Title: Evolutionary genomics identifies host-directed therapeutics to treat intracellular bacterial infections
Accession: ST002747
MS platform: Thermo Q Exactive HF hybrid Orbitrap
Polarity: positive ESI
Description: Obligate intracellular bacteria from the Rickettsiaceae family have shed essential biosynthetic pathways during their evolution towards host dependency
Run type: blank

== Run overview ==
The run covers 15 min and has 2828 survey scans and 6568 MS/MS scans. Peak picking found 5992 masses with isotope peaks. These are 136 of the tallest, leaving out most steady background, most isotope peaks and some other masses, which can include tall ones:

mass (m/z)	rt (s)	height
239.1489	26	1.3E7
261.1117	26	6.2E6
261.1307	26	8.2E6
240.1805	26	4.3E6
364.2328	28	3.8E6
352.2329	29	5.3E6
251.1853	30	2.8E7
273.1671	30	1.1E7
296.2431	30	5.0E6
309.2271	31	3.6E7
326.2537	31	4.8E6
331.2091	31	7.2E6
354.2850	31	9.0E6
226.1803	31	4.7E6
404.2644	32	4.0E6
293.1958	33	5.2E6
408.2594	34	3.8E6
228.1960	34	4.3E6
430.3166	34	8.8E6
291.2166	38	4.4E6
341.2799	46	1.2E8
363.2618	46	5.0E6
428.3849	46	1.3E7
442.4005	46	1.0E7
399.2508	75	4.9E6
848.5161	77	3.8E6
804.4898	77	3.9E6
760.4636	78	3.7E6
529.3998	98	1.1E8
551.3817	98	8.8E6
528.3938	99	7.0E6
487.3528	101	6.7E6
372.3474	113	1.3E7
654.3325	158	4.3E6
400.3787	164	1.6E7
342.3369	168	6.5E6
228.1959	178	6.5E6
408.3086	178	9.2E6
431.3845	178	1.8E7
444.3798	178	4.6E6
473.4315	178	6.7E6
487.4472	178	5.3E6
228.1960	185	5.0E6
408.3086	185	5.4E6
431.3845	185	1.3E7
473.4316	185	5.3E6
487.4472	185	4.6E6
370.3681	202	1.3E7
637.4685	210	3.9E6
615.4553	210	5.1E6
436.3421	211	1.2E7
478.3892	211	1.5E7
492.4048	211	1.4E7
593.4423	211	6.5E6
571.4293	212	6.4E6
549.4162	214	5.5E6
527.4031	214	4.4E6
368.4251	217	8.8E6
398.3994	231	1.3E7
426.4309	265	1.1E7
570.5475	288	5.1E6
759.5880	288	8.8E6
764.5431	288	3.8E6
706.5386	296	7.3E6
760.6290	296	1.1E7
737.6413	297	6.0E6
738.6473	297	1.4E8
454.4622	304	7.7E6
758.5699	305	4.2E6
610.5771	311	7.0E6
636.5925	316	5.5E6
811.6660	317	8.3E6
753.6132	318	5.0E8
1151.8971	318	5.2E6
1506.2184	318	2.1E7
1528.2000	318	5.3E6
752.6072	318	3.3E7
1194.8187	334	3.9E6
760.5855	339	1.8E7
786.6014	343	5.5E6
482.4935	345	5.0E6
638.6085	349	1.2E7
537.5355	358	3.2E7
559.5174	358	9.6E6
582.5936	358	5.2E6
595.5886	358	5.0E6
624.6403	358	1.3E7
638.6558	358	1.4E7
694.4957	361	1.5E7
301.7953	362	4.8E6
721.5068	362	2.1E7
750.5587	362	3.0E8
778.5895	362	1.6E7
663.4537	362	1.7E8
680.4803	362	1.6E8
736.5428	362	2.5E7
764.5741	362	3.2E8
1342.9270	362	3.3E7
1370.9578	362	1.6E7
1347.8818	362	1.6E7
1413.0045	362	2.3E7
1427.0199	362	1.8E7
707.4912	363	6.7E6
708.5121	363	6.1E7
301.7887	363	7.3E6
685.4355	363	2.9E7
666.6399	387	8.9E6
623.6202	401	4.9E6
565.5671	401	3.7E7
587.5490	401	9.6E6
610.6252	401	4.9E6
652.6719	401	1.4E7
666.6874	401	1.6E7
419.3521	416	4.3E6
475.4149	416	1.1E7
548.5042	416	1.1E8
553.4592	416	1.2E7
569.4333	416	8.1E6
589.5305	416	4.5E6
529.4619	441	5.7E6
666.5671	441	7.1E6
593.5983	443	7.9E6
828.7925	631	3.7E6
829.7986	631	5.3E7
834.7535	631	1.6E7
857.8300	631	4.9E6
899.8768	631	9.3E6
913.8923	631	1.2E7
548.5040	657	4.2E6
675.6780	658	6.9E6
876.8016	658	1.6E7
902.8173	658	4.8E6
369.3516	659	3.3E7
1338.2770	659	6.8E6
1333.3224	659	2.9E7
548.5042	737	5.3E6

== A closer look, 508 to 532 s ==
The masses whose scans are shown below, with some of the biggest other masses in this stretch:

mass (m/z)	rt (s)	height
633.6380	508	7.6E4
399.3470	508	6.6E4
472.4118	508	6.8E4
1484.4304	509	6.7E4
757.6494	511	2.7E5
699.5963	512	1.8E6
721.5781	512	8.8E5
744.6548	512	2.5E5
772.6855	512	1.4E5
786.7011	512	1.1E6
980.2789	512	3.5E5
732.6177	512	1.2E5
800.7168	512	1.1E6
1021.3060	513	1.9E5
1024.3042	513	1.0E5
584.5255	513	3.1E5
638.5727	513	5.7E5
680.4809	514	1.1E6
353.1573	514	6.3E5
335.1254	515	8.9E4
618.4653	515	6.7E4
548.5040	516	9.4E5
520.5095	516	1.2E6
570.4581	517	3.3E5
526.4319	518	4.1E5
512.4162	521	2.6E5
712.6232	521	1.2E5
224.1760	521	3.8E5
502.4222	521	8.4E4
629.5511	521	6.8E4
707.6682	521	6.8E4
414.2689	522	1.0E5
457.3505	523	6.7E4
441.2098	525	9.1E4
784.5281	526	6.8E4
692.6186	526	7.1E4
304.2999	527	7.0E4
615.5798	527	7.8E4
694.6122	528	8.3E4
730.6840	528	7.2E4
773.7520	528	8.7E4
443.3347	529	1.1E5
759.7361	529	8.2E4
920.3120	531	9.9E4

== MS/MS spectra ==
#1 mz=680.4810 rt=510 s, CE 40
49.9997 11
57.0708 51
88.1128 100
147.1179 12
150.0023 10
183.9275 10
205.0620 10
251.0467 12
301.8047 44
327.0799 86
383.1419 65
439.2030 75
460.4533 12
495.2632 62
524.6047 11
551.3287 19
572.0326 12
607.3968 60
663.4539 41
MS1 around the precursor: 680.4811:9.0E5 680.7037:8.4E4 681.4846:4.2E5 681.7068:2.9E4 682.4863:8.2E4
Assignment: Composition C42H67NO4P+; not identified further. This ion alone may not settle the call.
Assigned peaks:
- 607.3968 = C38H56O4P+ loss of C4H11N
- 460.4533 = C31H58NO+
- 383.1419 = C22H24O4P+
- 327.0799 = C18H16O4P+
- 147.1179 = C11H15+
- 57.0708 = C4H9+

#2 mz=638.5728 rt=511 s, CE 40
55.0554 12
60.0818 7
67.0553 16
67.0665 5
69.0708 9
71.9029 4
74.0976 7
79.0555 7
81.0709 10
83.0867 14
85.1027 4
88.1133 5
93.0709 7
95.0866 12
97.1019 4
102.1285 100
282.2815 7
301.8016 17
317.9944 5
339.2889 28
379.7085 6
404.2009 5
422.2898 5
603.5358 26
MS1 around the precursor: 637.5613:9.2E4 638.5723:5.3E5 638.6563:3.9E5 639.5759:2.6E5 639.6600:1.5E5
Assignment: Composition C39H76NO5+; not identified further. Class: Glycerolipids.
Assigned peaks:
- 282.2815 = C18H36NO+
- 97.1019 = C7H13+
- 95.0866 = C7H11+
- 93.0709 = C7H9+
- 85.1027 = C6H13+
- 83.0867 = C6H11+
- 81.0709 = C6H9+
- 79.0555 = C6H7+
- 69.0708 = C5H9+
- 67.0553 = C5H7+
- 55.0554 = C4H7+

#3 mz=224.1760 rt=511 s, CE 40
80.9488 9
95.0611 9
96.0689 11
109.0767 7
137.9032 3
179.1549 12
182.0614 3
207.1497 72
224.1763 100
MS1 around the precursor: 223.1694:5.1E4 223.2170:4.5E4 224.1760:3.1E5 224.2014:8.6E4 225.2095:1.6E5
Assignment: Composition C12H22N3O+; not identified further.
Assigned peaks:
- 224.1763 = precursor
- 207.1497 = C12H19N2O+ loss of NH3
- 179.1549 = C11H19N2+ loss of CH3NO
- 109.0767 = C6H9N2+
- 95.0611 = C5H7N2+

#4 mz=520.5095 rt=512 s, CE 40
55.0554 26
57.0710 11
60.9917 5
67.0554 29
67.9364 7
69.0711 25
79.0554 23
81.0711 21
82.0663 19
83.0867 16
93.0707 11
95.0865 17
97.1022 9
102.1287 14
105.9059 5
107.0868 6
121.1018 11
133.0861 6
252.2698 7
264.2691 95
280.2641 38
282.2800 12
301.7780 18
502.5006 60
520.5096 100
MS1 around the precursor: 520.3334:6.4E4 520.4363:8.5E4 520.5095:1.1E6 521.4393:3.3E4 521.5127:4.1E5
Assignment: Composition C34H66NO2+; not identified further.
Assigned peaks:
- 520.5096 = precursor
- 502.5006 = C34H64NO+ loss of H2O
- 282.2800 = C18H36NO+
- 252.2698 = C17H34N+
- 121.1018 = C9H13+
- 107.0868 = C8H11+
- 102.1287 = C6H16N+
- 97.1022 = C7H13+
- 95.0865 = C7H11+
- 93.0707 = C7H9+
- 83.0867 = C6H11+
- 82.0663 = C5H8N+
- 81.0711 = C6H9+
- 79.0554 = C6H7+
- 69.0711 = C5H9+
- 67.0554 = C5H7+
- 57.0710 = C4H9+
- 55.0554 = C4H7+

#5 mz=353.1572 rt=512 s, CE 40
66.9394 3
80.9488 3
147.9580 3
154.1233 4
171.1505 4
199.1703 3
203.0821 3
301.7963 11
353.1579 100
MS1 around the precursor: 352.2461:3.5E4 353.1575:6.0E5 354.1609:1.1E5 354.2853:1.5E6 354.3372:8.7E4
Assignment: By mass alone: 154.1233 C9H16NO+.

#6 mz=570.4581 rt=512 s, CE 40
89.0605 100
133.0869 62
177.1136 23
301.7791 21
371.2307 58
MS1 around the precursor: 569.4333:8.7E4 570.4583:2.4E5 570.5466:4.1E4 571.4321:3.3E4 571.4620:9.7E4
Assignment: Ion C29H64NO9+, likely [M+NH4]+ of C29H60O9; structure open.
Assigned peaks:
- 371.2307 = C16H35O9+
- 177.1136 = C8H17O4+
- 133.0869 = C6H13O3+
- 89.0605 = C4H9O2+
Chance of each structure for C29H60O9 [M+NH4]+:
- 26% CCCCCCCCCCCC(C)OCCOCCOCCOCCOCCOCCOCCOCCO
- 14% CCCCCCCCCCCCCOCCOCCOCCOCCOCCOCCOCCOCCO
- 4% CCCCCCCCCCC(CC)OCCOCCOCCOCCOCCOCCOCCOCCO (in silico)
- 3% CCCCCCC(CCCCCC)OCCOCCOCCOCCOCCOCCOCCOCCO (in silico)
- 53% something else

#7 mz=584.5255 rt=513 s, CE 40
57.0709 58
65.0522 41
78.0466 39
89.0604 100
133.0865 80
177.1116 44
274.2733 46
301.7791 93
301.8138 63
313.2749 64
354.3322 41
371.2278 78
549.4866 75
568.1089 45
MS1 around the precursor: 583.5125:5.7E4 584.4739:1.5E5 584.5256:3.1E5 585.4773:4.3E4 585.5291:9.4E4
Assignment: Ion C35H70NO5+, likely [M+NH4]+ of C35H66O5; structure open.

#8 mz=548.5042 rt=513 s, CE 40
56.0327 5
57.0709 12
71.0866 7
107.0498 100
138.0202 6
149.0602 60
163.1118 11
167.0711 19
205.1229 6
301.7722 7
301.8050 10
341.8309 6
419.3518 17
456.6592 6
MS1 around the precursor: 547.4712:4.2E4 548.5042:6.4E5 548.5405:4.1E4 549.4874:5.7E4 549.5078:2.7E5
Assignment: Likely Irganox 1076, CCCCCCCCCCCCCCCCCCOC(=O)CCc1cc(C(C)(C)C)c(O)c(C(C)(C)C)c1 or a close isomer (C35H62O3, [M+NH4]+). Class: Fatty Acyls.
Assigned peaks:
- 205.1229 = C13H17O2+
- 167.0711 = C9H11O3+
- 149.0602 = C9H9O2+
- 107.0498 = C7H7O+
- 71.0866 = C5H11+
- 57.0709 = C4H9+

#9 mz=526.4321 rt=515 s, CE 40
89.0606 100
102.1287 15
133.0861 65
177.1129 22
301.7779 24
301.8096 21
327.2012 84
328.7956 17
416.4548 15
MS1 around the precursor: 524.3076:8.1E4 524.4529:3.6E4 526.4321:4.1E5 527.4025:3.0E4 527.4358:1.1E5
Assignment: Ion C27H60NO8+, likely [M+NH4]+ of C27H56O8; structure open. Class: Organooxygen compounds.
Chance of each structure for C27H56O8 [M+NH4]+:
- 19% CCCCCCCCCCCCCOCCOCCOCCOCCOCCOCCOCCO
- 10% CCCCCCCCCCCC(C)OCCOCCOCCOCCOCCOCCOCCO (in silico)
- 71% something else

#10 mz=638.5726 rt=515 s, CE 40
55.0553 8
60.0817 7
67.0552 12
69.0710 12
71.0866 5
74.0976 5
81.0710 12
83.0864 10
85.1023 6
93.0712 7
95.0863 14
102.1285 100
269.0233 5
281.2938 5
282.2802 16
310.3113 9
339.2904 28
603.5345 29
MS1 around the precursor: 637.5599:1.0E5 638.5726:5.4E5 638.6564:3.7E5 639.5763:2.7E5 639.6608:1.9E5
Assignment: Composition C39H76NO5+; not identified further. Class: Glycerolipids.
Assigned peaks:
- 282.2802 = C18H36NO+
- 95.0863 = C7H11+
- 93.0712 = C7H9+
- 85.1023 = C6H13+
- 83.0864 = C6H11+
- 81.0710 = C6H9+
- 71.0866 = C5H11+
- 69.0710 = C5H9+
- 67.0552 = C5H7+
- 55.0553 = C4H7+

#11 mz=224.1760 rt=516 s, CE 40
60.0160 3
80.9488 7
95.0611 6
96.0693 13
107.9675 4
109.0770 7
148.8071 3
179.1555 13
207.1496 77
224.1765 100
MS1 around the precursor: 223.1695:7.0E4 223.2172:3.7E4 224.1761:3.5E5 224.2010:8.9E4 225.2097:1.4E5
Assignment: Composition C12H22N3O+; not identified further.
Assigned peaks:
- 224.1765 = precursor
- 207.1496 = C12H19N2O+ loss of NH3
- 179.1555 = C11H19N2+ loss of CH3NO
- 109.0770 = C6H9N2+
- 95.0611 = C5H7N2+

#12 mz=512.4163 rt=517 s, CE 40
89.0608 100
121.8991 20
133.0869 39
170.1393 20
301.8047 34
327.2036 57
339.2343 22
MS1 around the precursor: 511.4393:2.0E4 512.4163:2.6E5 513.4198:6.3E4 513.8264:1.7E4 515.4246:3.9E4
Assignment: Ion C26H58NO8+, likely [M+NH4]+ of C26H54O8; structure open. Class: Organooxygen compounds.
Assigned peaks:
- 327.2036 = C14H31O8+
- 133.0869 = C6H13O3+
- 89.0608 = C4H9O2+

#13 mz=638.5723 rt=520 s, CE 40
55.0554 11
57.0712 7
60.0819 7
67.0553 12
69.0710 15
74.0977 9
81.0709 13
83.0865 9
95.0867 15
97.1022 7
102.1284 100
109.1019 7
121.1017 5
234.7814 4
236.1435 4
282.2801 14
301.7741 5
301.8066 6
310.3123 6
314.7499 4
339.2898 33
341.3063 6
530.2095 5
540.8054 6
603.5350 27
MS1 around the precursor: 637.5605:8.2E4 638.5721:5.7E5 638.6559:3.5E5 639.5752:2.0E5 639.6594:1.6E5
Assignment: Composition C39H76NO5+; not identified further. Class: Glycerolipids.
Assigned peaks:
- 341.3063 = C21H41O3+
- 310.3123 = C20H40NO+
- 282.2801 = C18H36NO+
- 121.1017 = C9H13+
- 109.1019 = C8H13+
- 97.1022 = C7H13+
- 95.0867 = C7H11+
- 83.0865 = C6H11+
- 81.0709 = C6H9+
- 69.0710 = C5H9+
- 67.0553 = C5H7+
- 57.0712 = C4H9+
- 55.0554 = C4H7+

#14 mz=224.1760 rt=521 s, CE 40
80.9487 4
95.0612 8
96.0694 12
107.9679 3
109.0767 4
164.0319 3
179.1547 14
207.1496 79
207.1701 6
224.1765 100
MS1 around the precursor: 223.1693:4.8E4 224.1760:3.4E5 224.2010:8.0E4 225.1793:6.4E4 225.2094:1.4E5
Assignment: Composition C12H22N3O+; not identified further.
Assigned peaks:
- 224.1765 = precursor
- 207.1496 = C12H19N2O+ loss of NH3
- 179.1547 = C11H19N2+ loss of CH3NO
- 109.0767 = C6H9N2+
- 95.0612 = C5H7N2+

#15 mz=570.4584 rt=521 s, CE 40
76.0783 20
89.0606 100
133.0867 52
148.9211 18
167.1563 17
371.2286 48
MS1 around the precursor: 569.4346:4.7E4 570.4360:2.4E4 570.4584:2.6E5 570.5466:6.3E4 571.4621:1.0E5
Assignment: Ion C29H64NO9+, likely [M+NH4]+ of C29H60O9; structure open. Class: Organooxygen compounds.
Assigned peaks:
- 133.0867 = C6H13O3+
- 89.0606 = C4H9O2+
Chance of each structure for C29H60O9 [M+NH4]+:
- 26% CCCCCCCCCCCC(C)OCCOCCOCCOCCOCCOCCOCCOCCO
- 14% CCCCCCCCCCCCCOCCOCCOCCOCCOCCOCCOCCOCCO
- 4% CCCCCCCCCCC(CC)OCCOCCOCCOCCOCCOCCOCCOCCO (in silico)
- 3% CCCCCCC(CCCCCC)OCCOCCOCCOCCOCCOCCOCCOCCO (in silico)
- 53% something else

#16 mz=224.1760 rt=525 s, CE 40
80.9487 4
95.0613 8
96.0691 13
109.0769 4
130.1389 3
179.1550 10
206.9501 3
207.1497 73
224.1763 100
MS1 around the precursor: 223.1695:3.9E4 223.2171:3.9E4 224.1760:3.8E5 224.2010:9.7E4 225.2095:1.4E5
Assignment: Composition C12H22N3O+; not identified further.
Assigned peaks:
- 224.1763 = precursor
- 207.1497 = C12H19N2O+ loss of NH3
- 179.1550 = C11H19N2+ loss of CH3NO
- 109.0769 = C6H9N2+
- 95.0613 = C5H7N2+

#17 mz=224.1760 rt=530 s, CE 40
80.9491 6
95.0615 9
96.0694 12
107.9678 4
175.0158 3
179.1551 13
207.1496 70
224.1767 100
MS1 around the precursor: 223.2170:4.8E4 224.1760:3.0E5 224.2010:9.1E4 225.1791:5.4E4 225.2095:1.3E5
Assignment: Composition C12H22N3O+; not identified further.
Assigned peaks:
- 224.1767 = precursor
- 207.1496 = C12H19N2O+ loss of NH3
- 179.1551 = C11H19N2+ loss of CH3NO
- 95.0615 = C5H7N2+

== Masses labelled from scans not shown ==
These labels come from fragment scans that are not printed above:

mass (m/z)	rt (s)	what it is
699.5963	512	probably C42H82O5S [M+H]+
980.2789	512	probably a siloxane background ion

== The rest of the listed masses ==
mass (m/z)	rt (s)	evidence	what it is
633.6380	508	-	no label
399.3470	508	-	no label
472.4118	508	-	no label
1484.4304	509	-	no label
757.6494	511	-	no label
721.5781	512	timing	probably [M+Na]+ of the molecule that gives 699.5963 (C42H82O5S)
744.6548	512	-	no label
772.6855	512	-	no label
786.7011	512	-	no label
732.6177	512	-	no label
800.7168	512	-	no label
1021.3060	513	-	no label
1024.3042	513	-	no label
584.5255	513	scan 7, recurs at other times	probably C35H66O5 [M+NH4]+ (perhaps background, or a peak's tail)
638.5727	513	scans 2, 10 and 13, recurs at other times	C39H76NO5+ (perhaps background, or a peak's tail)
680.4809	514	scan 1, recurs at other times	probably C42H67NO4P+ (perhaps background, or a peak's tail)
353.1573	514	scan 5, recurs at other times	no label (perhaps background, or a peak's tail)
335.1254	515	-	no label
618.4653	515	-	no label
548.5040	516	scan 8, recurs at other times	likely Irganox 1076 or an isomer, C35H62O3 [M+NH4]+, usually a lab contaminant (perhaps background, or a peak's tail)
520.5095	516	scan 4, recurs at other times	C34H66NO2+ (perhaps background, or a peak's tail)
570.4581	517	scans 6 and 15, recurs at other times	probably C29H60O9 [M+NH4]+ (perhaps background, or a peak's tail)
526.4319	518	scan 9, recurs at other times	probably C27H56O8 [M+NH4]+ (perhaps background, or a peak's tail)
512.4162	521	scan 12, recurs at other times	probably C26H54O8 [M+NH4]+ (perhaps background, or a peak's tail)
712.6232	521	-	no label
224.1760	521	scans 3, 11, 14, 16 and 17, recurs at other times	C12H22N3O+ (perhaps background, or a peak's tail)
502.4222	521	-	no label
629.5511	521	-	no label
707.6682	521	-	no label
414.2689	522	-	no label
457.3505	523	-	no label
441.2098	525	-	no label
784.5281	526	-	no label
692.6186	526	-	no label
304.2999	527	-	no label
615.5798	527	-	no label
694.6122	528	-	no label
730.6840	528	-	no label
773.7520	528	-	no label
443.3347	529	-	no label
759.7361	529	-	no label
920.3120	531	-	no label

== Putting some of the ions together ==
- At 512 s, 2 masses probably come from one molecule, C42H82O5S: 699.5963 [M+H]+ and 721.5781 [M+Na]+.